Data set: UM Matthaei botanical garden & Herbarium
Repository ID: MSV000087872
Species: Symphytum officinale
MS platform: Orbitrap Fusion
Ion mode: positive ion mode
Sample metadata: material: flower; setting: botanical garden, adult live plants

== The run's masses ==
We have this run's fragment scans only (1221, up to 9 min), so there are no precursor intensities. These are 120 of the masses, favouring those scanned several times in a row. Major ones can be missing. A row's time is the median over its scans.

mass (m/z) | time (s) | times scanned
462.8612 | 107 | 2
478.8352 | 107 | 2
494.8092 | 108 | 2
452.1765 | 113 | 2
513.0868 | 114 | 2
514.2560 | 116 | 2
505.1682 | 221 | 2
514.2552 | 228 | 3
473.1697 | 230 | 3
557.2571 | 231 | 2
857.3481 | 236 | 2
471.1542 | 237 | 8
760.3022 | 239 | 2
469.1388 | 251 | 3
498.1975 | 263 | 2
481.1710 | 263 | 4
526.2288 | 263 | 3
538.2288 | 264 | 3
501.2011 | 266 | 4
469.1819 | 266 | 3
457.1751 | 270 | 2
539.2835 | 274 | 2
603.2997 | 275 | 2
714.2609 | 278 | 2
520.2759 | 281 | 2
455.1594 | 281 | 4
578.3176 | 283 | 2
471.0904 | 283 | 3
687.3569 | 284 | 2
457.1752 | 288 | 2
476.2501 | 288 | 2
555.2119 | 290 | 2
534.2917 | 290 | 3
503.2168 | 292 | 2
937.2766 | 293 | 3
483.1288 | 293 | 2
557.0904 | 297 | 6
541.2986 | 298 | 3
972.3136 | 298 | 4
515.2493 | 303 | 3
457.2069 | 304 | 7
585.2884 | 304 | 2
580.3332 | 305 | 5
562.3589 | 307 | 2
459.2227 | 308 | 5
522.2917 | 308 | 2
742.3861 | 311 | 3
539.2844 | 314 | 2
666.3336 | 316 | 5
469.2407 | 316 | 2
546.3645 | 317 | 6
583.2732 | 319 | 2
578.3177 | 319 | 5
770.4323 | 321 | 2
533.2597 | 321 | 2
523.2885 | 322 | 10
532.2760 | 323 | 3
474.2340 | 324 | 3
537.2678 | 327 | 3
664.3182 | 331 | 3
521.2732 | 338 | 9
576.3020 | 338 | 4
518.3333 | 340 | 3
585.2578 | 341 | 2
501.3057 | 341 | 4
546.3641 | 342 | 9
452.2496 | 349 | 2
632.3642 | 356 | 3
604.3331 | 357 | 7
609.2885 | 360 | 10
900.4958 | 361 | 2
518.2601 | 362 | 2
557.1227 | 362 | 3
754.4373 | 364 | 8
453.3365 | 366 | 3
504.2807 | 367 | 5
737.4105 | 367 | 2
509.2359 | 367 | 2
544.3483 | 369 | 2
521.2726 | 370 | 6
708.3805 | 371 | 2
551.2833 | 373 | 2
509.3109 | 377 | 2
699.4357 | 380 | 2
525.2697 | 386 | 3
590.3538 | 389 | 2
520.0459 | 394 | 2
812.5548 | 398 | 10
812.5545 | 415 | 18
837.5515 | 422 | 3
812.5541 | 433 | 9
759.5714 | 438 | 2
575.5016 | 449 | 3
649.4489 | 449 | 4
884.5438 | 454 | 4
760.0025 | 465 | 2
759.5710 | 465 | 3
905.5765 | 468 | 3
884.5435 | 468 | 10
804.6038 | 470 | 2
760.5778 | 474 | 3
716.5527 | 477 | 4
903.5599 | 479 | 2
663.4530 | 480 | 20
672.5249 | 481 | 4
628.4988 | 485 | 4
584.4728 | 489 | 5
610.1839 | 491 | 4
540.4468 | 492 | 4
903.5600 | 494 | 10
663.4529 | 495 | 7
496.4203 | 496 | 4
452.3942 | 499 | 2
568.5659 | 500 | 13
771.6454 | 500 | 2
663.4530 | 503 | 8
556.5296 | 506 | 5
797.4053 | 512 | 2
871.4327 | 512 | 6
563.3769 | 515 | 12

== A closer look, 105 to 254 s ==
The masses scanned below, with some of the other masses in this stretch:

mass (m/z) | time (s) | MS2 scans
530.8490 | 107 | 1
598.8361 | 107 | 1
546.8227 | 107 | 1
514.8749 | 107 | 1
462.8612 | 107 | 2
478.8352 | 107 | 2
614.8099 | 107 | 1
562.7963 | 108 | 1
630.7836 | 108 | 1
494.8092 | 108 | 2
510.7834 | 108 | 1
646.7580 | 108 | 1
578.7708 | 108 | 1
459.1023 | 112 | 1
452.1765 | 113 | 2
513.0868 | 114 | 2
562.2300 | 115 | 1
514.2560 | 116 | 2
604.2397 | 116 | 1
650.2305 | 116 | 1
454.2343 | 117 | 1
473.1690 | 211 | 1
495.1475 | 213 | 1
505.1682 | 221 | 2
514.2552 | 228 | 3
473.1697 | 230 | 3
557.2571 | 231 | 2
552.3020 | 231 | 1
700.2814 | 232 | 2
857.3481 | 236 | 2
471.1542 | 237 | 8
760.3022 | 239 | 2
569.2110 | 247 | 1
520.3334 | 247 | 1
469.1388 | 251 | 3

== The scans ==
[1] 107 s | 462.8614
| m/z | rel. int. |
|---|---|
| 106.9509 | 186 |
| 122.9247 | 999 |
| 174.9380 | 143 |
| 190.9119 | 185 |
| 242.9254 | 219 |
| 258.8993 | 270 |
Likely inorganic or metal-containing ion.

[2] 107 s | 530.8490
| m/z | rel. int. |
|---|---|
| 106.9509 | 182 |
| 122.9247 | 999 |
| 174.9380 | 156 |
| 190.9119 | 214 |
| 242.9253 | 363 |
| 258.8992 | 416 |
Likely inorganic or metal-containing ion.

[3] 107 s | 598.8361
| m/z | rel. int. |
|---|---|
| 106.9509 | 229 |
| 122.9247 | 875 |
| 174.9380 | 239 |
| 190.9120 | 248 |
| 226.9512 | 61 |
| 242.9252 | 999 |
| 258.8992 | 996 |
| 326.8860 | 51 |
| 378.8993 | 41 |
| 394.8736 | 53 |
Likely inorganic or metal-containing ion.

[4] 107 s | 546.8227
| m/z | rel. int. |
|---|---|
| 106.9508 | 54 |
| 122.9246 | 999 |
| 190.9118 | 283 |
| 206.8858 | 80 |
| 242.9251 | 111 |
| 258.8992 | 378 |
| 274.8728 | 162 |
Likely inorganic or metal-containing ion.

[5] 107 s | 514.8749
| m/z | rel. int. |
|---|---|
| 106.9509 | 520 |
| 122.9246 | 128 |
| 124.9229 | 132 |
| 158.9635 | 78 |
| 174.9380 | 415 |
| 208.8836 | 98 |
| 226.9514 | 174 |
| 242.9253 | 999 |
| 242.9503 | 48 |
Likely inorganic or metal-containing ion.

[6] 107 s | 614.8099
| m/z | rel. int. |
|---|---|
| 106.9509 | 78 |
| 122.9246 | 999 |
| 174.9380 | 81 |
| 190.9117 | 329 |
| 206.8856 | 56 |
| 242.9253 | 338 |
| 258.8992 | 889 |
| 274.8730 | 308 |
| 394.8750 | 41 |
Likely inorganic or metal-containing ion.

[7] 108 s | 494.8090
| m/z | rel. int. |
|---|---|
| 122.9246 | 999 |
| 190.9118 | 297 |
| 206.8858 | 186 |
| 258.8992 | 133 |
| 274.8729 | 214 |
Likely inorganic or metal-containing ion.

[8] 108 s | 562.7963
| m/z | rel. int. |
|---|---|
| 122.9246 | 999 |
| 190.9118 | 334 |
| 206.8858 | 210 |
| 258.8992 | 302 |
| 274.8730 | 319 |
Likely inorganic or metal-containing ion.

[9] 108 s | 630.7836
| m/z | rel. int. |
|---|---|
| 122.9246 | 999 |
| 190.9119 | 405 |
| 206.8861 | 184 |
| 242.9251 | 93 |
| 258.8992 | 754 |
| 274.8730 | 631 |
Likely inorganic or metal-containing ion.

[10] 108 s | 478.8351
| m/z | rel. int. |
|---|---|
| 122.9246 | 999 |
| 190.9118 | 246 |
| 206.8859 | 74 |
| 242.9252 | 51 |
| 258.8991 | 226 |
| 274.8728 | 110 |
Likely inorganic or metal-containing ion.

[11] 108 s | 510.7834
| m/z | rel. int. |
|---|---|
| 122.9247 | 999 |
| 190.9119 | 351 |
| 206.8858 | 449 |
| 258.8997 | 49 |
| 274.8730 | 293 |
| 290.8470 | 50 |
Likely inorganic or metal-containing ion.

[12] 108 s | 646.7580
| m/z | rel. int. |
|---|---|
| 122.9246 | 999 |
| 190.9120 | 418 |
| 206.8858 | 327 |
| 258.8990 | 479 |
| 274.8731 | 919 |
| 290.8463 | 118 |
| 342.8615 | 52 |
Likely inorganic or metal-containing ion.

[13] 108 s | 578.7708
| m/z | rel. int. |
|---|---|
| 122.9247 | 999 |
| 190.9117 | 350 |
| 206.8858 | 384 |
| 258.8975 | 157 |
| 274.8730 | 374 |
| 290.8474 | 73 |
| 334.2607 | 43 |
Likely inorganic or metal-containing ion.

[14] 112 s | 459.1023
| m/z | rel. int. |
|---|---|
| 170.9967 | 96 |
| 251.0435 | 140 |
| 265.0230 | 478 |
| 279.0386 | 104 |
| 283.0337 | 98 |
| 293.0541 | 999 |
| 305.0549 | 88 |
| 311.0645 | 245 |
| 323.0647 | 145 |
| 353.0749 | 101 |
Neutral losses: C6H12O6 to 279.0386. Formula candidates: C17H25NaO11P+, score 0.19.

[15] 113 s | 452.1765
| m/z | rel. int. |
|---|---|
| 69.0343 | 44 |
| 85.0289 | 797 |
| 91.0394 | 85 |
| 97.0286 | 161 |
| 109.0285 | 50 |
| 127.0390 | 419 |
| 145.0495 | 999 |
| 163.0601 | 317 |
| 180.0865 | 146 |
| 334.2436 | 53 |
Ion C18H30NO12+, likely [M+NH4]+ of C18H26O12; structure open. Likely class: Organooxygen compounds.
Annotated peaks: 180.0865 = C6H14NO5+; 163.0601 = C6H11O5+; 145.0495 = C6H9O4+; 127.0390 = C6H7O3+; 109.0285 = C6H5O2+; 97.0286 = C5H5O2+; 91.0394 = C3H7O3+; 85.0289 = C4H5O2+; 69.0343 = C4H5O+
Candidates for C18H26O12 [M+NH4]+, with the chance of each: OCC1OC(OCC2OC(Oc3ccc(O)cc3)C(O)C(O)C2O)C(O)C(O)C1O: 7%; OCC1OC(OC2C(Oc3ccc(O)cc3)OC(CO)C(O)C2O)C(O)C(O)C1O: 5%; something else: 88%

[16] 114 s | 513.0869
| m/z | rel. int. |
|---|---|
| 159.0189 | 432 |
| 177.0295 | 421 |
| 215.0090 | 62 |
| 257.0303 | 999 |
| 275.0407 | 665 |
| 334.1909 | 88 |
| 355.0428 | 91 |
Formula candidates: C15H22N4O14P+, score 0.30.

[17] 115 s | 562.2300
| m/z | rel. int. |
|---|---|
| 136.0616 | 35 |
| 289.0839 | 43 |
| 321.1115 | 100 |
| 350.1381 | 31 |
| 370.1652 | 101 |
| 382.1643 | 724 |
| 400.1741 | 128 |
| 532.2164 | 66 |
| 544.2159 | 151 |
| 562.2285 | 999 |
Ion C28H36NO11+, likely [M+H]+ of C28H35NO11; structure open.
Annotated peaks: 562.2285 = C28H36NO11+ precursor; 544.2159 = C28H34NO10+ (H2O lost); 532.2164 = C27H34NO10+ (CH2O lost); 400.1741 = C22H26NO6+ (C6H10O5 lost); 382.1643 = C22H24NO5+ (C6H12O6 lost); 370.1652 = C21H24NO5+ (C7H12O6 lost); 350.1381 = C21H20NO4+; 321.1115 = C20H17O4+

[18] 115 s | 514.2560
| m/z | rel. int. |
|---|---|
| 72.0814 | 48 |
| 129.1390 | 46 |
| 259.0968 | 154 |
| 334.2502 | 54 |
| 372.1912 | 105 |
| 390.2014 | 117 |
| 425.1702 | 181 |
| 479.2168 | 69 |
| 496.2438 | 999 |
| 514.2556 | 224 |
Ion formula probably C27H36N3O7+.
Annotated peaks: 514.2556 = C27H36N3O7+ precursor; 496.2438 = C27H34N3O6+ (H2O lost); 479.2168 = C27H31N2O6+ (H2O + NH3 lost); 425.1702 = C23H25N2O6+ (C4H11NO lost); 390.2014 = C20H28N3O5+ (C7H8O2 lost); 372.1912 = C20H26N3O4+ (C7H10O3 lost); 334.2502 = C19H32N3O2+ (C8H4O5 lost); 259.0968 = C15H15O4+; 129.1390 = C7H17N2+; 72.0814 = C4H10N+

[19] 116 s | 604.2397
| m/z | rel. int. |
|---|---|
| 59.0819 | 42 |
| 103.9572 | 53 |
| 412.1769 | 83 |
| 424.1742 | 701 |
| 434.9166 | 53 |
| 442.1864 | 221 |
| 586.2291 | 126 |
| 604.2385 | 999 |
Ion formula probably C30H38NO12+.
Annotated peaks: 604.2385 = C30H38NO12+ precursor; 586.2291 = C30H36NO11+ (H2O lost); 442.1864 = C24H28NO7+ (C6H10O5 lost); 424.1742 = C24H26NO6+ (C6H12O6 lost); 412.1769 = C23H26NO6+ (C7H12O6 lost)

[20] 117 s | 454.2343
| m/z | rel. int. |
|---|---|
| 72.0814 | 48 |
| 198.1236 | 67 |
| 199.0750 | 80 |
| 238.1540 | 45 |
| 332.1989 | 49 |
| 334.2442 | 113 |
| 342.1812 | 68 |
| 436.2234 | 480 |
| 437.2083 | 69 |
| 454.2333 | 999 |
Ion C25H32N3O5+, likely [M+H]+ of C25H31N3O5; structure open.
Annotated peaks: 454.2333 = C25H32N3O5+ precursor; 437.2083 = C25H29N2O5+ (NH3 lost); 436.2234 = C25H30N3O4+ (H2O lost); 342.1812 = C19H24N3O3+ (C6H8O2 lost); 238.1540 = C12H20N3O2+; 199.0750 = C13H11O2+; 198.1236 = C9H16N3O2+; 72.0814 = C4H10N+

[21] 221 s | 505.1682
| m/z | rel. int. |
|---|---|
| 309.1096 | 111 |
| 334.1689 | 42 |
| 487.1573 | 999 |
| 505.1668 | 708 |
Ion formula probably C23H30NaO11+. This scan alone may not settle the call.
Annotated peaks: 505.1668 = C23H30NaO11+ precursor; 487.1573 = C23H28NaO10+ (H2O lost); 309.1096 = C17H18NaO4+ (C6H12O7 lost)

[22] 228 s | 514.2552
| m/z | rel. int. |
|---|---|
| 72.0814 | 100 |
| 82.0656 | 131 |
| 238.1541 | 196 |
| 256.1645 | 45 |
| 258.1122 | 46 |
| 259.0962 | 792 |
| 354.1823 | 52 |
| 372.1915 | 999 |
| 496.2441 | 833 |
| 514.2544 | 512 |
Neutral losses: H2O to 496.2441. Formula candidates: C27H36N3O7+, score 0.83. The first would be C27H35N3O7 as [M+H]+. Under C27H36N3O7+: fragments: 496.2441 C27H34N3O6+, 372.1915 C20H26N3O4+, 354.1823 C20H24N3O3+, 259.0962 C15H15O4+, 258.1122 C15H16NO3+, 238.1541 C12H20N3O2+, 82.0656 C5H8N+, 72.0814 C4H10N+.

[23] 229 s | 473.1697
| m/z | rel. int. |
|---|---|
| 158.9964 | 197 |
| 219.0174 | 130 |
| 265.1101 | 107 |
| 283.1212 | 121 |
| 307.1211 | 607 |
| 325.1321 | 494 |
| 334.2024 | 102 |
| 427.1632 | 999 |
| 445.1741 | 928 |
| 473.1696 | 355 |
Likely metal adduct ion.

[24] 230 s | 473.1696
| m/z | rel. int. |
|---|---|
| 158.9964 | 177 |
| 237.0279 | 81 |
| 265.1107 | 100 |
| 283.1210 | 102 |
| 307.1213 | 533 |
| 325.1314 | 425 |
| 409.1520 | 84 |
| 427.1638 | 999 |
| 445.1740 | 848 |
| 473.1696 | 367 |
Likely metal adduct ion.

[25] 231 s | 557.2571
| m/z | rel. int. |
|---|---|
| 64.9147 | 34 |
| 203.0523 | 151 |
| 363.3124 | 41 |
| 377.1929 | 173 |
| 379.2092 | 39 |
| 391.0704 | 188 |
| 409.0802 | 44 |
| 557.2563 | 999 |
Ion formula probably C25H42NaO12+.
Annotated peaks: 557.2563 = C25H42NaO12+ precursor; 379.2092 = C19H32NaO6+ (C6H10O6 lost); 377.1929 = C19H30NaO6+ (C6H12O6 lost); 203.0523 = C6H12NaO6+

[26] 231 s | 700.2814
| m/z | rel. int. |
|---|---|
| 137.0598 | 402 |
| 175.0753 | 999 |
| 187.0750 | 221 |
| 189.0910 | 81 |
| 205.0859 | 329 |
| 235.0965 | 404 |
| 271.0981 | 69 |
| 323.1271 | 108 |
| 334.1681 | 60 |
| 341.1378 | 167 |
Neutral formula C32H42O16 ([M+NH4]+); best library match Pinoresinol diglucoside, SMILES O(c1ccc(C2OCC3C(c4ccc(OC5OC(CO)C(O)C(O)C5O)c(OC)c4)OCC23)cc1OC)C1OC(CO)C(O)C(O)C1O. A positional isomer or stereoisomer could give the same spectrum.
Annotated peaks: 341.1378 = C20H21O5+; 323.1271 = C20H19O4+; 271.0981 = C16H15O4+; 235.0965 = C13H15O4+; 205.0859 = C12H13O3+; 189.0910 = C12H13O2+; 187.0750 = C12H11O2+; 175.0753 = C11H11O2+; 137.0598 = C8H9O2+

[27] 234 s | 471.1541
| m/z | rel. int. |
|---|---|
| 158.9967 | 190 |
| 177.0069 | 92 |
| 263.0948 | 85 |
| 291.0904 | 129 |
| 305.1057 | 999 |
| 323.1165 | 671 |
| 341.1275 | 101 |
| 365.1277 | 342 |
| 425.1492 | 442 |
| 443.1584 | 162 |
Likely iron adduct ion: FeC18H31N4O7+.

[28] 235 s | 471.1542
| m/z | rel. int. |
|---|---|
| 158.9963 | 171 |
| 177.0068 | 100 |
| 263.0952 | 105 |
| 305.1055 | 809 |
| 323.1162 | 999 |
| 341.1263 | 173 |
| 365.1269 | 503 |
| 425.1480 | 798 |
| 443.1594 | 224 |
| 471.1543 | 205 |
Neutral losses: CO to 443.1594, CH2O2 to 425.1480. Formula candidates: C19H27N4O8S+, score 0.08.

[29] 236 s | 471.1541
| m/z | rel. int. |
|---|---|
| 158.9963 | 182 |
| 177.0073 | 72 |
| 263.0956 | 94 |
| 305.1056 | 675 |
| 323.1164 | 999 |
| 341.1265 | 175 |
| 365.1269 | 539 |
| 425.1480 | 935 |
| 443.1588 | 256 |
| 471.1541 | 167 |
Neutral losses: CO to 443.1588, CH2O2 to 425.1480. Formula candidates: C18H31O12S+, score 0.30; C19H27N4O8S+, score 0.14.

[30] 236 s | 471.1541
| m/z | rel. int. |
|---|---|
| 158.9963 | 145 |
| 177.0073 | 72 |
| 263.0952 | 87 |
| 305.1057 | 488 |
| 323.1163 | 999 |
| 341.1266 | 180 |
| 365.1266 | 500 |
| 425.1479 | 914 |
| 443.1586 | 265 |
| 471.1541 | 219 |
Neutral losses: CO to 443.1586, CH2O2 to 425.1479. Formula candidates: C19H27N4O8S+, score 0.14.

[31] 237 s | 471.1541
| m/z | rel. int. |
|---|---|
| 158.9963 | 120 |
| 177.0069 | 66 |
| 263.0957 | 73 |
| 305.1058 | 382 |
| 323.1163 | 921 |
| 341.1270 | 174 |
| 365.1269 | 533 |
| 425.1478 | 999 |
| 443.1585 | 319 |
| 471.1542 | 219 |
Neutral losses: CO to 443.1585, CH2O2 to 425.1478. Formula candidates: C19H27N4O8S+, score 0.14.

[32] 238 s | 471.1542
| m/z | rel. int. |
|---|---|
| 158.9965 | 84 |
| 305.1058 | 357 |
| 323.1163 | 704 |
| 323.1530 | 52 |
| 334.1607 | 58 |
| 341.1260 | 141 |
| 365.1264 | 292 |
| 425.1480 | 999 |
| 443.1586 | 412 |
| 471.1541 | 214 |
Neutral losses: CO to 443.1586, CH2O2 to 425.1480. Formula candidates: C18H31O12S+, score 0.23; C19H27N4O8S+, score 0.17.

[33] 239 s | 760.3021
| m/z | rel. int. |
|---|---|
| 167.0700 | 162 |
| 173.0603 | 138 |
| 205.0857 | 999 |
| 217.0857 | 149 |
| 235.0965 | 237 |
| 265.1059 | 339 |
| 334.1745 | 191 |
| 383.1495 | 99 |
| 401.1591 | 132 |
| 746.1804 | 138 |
Formula C34H46O18, ion [M+NH4]+. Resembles Eleutheroside E (COc1cc(C2OCC3C(c4cc(OC)c(OC5OC(CO)C(O)C(O)C5O)c(OC)c4)OCC23)cc(OC)c1OC1OC(CO)C(O)C(O)C1O) but not peak for peak; possibly an isomer.
Annotated peaks: 401.1591 = C22H25O7+; 383.1495 = C22H23O6+; 265.1059 = C14H17O5+; 235.0965 = C13H15O4+; 217.0857 = C13H13O3+; 205.0857 = C12H13O3+; 173.0603 = C11H9O2+; 167.0700 = C9H11O3+

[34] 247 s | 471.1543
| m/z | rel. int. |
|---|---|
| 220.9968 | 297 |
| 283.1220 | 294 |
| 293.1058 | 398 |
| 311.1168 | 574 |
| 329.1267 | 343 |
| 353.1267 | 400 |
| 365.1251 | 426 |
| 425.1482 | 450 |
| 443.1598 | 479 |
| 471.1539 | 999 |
Neutral losses: CO to 443.1598, CH2O2 to 425.1482. Formula candidates: C18H31O12S+, score 0.14; C19H27N4O8S+, score 0.13.

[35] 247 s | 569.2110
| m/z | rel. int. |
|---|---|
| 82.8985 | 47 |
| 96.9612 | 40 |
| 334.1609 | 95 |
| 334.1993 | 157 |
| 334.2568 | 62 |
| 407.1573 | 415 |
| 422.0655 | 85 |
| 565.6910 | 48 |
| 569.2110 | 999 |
Ion C27H34N2NaO10+, likely [M+Na]+ of C27H34N2O10; structure open. Another ion of the same compound would help confirm this.
Annotated peaks: 569.2110 = C27H34N2NaO10+ precursor; 407.1573 = C21H24N2NaO5+ (C6H10O5 lost); 334.1993 = C17H29NNaO4+; 334.1609 = C25H20N+

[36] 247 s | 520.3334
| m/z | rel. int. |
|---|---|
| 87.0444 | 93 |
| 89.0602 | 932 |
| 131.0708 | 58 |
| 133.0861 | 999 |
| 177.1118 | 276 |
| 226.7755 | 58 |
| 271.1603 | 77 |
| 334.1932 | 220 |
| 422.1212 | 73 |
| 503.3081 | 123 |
Formula C22H46O12, ion [M+NH4]+. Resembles undecaethylene glycol (OCCOCCOCCOCCOCCOCCOCCOCCOCCOCCOCCO) but not peak for peak; possibly an isomer.
Annotated peaks: 503.3081 = C22H47O12+ (NH3 lost); 177.1118 = C8H17O4+; 133.0861 = C6H13O3+; 131.0708 = C6H11O3+; 89.0602 = C4H9O2+; 87.0444 = C4H7O2+

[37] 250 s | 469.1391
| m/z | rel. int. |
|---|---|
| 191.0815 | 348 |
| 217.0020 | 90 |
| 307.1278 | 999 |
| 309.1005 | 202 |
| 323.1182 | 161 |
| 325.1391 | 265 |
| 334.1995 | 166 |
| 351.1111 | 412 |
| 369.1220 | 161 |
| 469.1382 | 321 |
Formula candidates: C19H25N4O8S+, score 0.13.

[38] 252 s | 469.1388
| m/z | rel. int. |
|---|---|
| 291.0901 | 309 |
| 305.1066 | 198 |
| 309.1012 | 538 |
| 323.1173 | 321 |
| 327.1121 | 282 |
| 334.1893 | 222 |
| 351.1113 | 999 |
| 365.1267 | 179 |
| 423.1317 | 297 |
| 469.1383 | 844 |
Formula candidates: C19H25N4O8S+, score 0.10.

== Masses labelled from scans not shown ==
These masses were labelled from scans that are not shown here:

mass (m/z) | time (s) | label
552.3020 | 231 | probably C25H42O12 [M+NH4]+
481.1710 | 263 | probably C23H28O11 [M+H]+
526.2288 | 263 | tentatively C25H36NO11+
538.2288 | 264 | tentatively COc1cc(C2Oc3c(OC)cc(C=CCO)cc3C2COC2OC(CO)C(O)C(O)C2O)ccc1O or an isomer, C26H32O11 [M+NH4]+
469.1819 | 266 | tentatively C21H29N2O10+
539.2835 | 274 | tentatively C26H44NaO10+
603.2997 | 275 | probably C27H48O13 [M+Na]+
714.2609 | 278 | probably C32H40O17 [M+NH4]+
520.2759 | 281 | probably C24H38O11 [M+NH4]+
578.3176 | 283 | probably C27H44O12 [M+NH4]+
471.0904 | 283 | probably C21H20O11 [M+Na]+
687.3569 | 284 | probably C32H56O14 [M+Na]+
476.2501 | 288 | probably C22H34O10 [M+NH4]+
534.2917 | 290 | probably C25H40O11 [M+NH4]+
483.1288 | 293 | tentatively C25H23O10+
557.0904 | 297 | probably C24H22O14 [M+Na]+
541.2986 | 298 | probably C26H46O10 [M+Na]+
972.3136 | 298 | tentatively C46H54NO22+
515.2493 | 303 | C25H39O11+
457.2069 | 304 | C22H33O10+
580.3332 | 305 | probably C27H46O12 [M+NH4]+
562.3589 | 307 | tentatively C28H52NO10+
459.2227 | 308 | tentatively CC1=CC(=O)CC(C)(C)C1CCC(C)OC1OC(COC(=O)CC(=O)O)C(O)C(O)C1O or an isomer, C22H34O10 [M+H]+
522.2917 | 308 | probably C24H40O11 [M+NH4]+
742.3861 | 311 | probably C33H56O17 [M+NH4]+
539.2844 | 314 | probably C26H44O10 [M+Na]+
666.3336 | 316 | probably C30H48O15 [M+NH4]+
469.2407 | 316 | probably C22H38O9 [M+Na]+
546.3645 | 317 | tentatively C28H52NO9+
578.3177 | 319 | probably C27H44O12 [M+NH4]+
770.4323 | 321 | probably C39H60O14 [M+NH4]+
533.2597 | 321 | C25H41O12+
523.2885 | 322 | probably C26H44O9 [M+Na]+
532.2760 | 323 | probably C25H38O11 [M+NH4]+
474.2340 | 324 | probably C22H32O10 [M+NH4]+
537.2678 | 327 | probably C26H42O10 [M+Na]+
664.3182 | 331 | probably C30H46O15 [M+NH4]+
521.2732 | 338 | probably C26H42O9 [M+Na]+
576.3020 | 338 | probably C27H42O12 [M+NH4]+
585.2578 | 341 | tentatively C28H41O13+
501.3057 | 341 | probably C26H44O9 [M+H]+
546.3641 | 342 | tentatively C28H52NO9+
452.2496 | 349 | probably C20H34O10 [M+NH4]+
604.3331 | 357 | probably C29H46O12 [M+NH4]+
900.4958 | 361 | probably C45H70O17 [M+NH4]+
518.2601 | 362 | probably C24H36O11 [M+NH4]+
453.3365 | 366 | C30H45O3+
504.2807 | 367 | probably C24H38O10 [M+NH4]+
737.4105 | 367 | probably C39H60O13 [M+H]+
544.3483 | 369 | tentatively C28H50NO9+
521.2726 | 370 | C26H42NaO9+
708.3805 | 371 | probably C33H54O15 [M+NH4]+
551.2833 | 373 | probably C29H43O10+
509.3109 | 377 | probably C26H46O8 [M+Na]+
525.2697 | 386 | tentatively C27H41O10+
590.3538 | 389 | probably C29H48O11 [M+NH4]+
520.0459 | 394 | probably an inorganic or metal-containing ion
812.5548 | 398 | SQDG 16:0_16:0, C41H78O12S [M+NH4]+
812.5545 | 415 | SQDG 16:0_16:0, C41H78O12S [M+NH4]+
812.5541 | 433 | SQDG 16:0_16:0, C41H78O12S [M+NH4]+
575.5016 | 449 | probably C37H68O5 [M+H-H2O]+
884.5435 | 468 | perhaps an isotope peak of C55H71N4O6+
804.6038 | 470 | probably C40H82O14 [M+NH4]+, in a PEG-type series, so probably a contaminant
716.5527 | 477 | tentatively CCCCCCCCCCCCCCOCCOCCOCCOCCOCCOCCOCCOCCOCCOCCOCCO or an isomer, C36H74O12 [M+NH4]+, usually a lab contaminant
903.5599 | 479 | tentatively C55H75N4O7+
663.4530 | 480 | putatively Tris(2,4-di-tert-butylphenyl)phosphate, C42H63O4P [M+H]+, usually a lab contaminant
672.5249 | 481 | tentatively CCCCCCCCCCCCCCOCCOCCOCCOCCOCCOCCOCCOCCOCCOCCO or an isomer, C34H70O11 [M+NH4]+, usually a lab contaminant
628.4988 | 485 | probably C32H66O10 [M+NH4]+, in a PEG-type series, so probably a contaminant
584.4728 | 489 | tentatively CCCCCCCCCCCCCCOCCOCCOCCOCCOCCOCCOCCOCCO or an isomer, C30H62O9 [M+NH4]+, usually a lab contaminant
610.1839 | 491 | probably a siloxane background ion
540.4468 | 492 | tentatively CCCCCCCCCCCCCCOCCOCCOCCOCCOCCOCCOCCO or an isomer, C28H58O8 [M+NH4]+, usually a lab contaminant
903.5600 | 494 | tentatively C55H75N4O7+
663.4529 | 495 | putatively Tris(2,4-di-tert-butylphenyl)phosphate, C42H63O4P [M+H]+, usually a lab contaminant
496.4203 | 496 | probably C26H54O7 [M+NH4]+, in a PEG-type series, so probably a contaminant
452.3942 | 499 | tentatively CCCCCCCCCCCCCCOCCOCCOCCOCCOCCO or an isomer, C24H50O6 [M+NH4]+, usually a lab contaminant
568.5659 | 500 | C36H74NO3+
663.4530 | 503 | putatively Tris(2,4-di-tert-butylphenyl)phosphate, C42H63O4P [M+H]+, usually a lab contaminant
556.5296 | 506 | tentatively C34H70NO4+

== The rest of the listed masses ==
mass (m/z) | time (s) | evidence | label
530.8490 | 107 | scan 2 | probably an inorganic or metal-containing ion
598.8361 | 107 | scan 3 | probably an inorganic or metal-containing ion
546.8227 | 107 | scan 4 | probably an inorganic or metal-containing ion
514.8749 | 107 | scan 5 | probably an inorganic or metal-containing ion
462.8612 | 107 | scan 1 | probably an inorganic or metal-containing ion
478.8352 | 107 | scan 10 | probably an inorganic or metal-containing ion
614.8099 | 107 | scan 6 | probably an inorganic or metal-containing ion
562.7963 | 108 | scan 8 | probably an inorganic or metal-containing ion
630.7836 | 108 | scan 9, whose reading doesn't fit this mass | unknown
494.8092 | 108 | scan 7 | probably an inorganic or metal-containing ion
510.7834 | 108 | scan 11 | probably an inorganic or metal-containing ion
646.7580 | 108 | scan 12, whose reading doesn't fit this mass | unknown
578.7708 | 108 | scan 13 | probably an inorganic or metal-containing ion
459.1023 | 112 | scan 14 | unknown
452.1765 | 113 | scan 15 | probably C18H26O12 [M+NH4]+
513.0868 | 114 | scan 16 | unknown
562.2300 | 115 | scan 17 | probably C28H35NO11 [M+H]+
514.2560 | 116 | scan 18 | tentatively C27H36N3O7+
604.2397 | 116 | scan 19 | tentatively C30H38NO12+
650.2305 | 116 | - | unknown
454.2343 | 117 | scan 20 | probably C25H31N3O5 [M+H]+
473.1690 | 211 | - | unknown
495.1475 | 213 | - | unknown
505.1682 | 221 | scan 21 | tentatively C23H30NaO11+
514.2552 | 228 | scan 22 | unknown
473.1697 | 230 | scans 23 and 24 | probably a metal adduct ion
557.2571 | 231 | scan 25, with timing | probably [M+Na]+ of the molecule that gives 552.3020 (C25H42O12)
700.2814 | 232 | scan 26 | putatively Pinoresinol diglucoside or an isomer, C32H42O16 [M+NH4]+
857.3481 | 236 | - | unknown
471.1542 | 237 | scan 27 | probably an iron adduct ion
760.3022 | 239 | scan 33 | tentatively Eleutheroside E or an isomer, C34H46O18 [M+NH4]+
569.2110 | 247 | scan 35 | probably C27H34N2O10 [M+Na]+
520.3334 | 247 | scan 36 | tentatively undecaethylene glycol or an isomer, C22H46O12 [M+NH4]+, usually a lab contaminant
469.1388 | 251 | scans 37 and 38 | unknown
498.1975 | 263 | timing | probably [M+NH4]+ of the molecule that gives 481.1710 (C23H28O11)
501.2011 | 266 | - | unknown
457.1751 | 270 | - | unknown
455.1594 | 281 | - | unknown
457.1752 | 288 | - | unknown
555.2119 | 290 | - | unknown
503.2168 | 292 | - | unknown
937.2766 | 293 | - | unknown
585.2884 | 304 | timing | probably [M+Na]+ of the molecule that gives 580.3332 (C27H46O12)
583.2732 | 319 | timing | probably [M+Na]+ of the molecule that gives 578.3177 (C27H44O12)
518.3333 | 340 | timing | probably [M+NH4]+ of the molecule that gives 501.3057 (C26H44O9)
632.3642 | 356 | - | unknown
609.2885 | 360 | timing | probably [M+Na]+ of the molecule that gives 604.3331 (C29H46O12)
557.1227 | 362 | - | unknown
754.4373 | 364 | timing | probably [M+NH4]+ of the molecule that gives 737.4105 (C39H60O13)
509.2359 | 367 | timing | probably [M+Na]+ of the molecule that gives 504.2807 (C24H38O10)
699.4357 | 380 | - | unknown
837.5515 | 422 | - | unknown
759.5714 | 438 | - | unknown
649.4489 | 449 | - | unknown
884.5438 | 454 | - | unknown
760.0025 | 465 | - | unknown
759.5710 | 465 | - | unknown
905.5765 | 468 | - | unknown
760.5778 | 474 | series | likely a PEG-type polymer or detergent, one of a series with steps of C2H4O
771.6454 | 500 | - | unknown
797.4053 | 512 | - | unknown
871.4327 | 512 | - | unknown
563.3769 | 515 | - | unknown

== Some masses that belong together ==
- At 231 s, 2 masses probably come from one molecule, C25H42O12: 552.3020 [M+NH4]+ and 557.2571 [M+Na]+.
- At 263 s, 2 masses probably come from one molecule, C23H28O11: 481.1710 [M+H]+ and 498.1975 [M+NH4]+.
- At 305 s, 2 masses probably come from one molecule, C27H46O12: 580.3332 [M+NH4]+ and 585.2884 [M+Na]+.
- At 319 s, 2 masses probably come from one molecule, C27H44O12: 578.3177 [M+NH4]+ and 583.2732 [M+Na]+.
- At 341 s, 2 masses probably come from one molecule, C26H44O9: 501.3057 [M+H]+ and 518.3333 [M+NH4]+.
- At 357 s, 2 masses probably come from one molecule, C29H46O12: 604.3331 [M+NH4]+ and 609.2885 [M+Na]+.
- At 367 s, 2 masses probably come from one molecule, C24H38O10: 504.2807 [M+NH4]+ and 509.2359 [M+Na]+.
- At 367 s, 2 masses probably come from one molecule, C39H60O13: 737.4105 [M+H]+ and 754.4373 [M+NH4]+.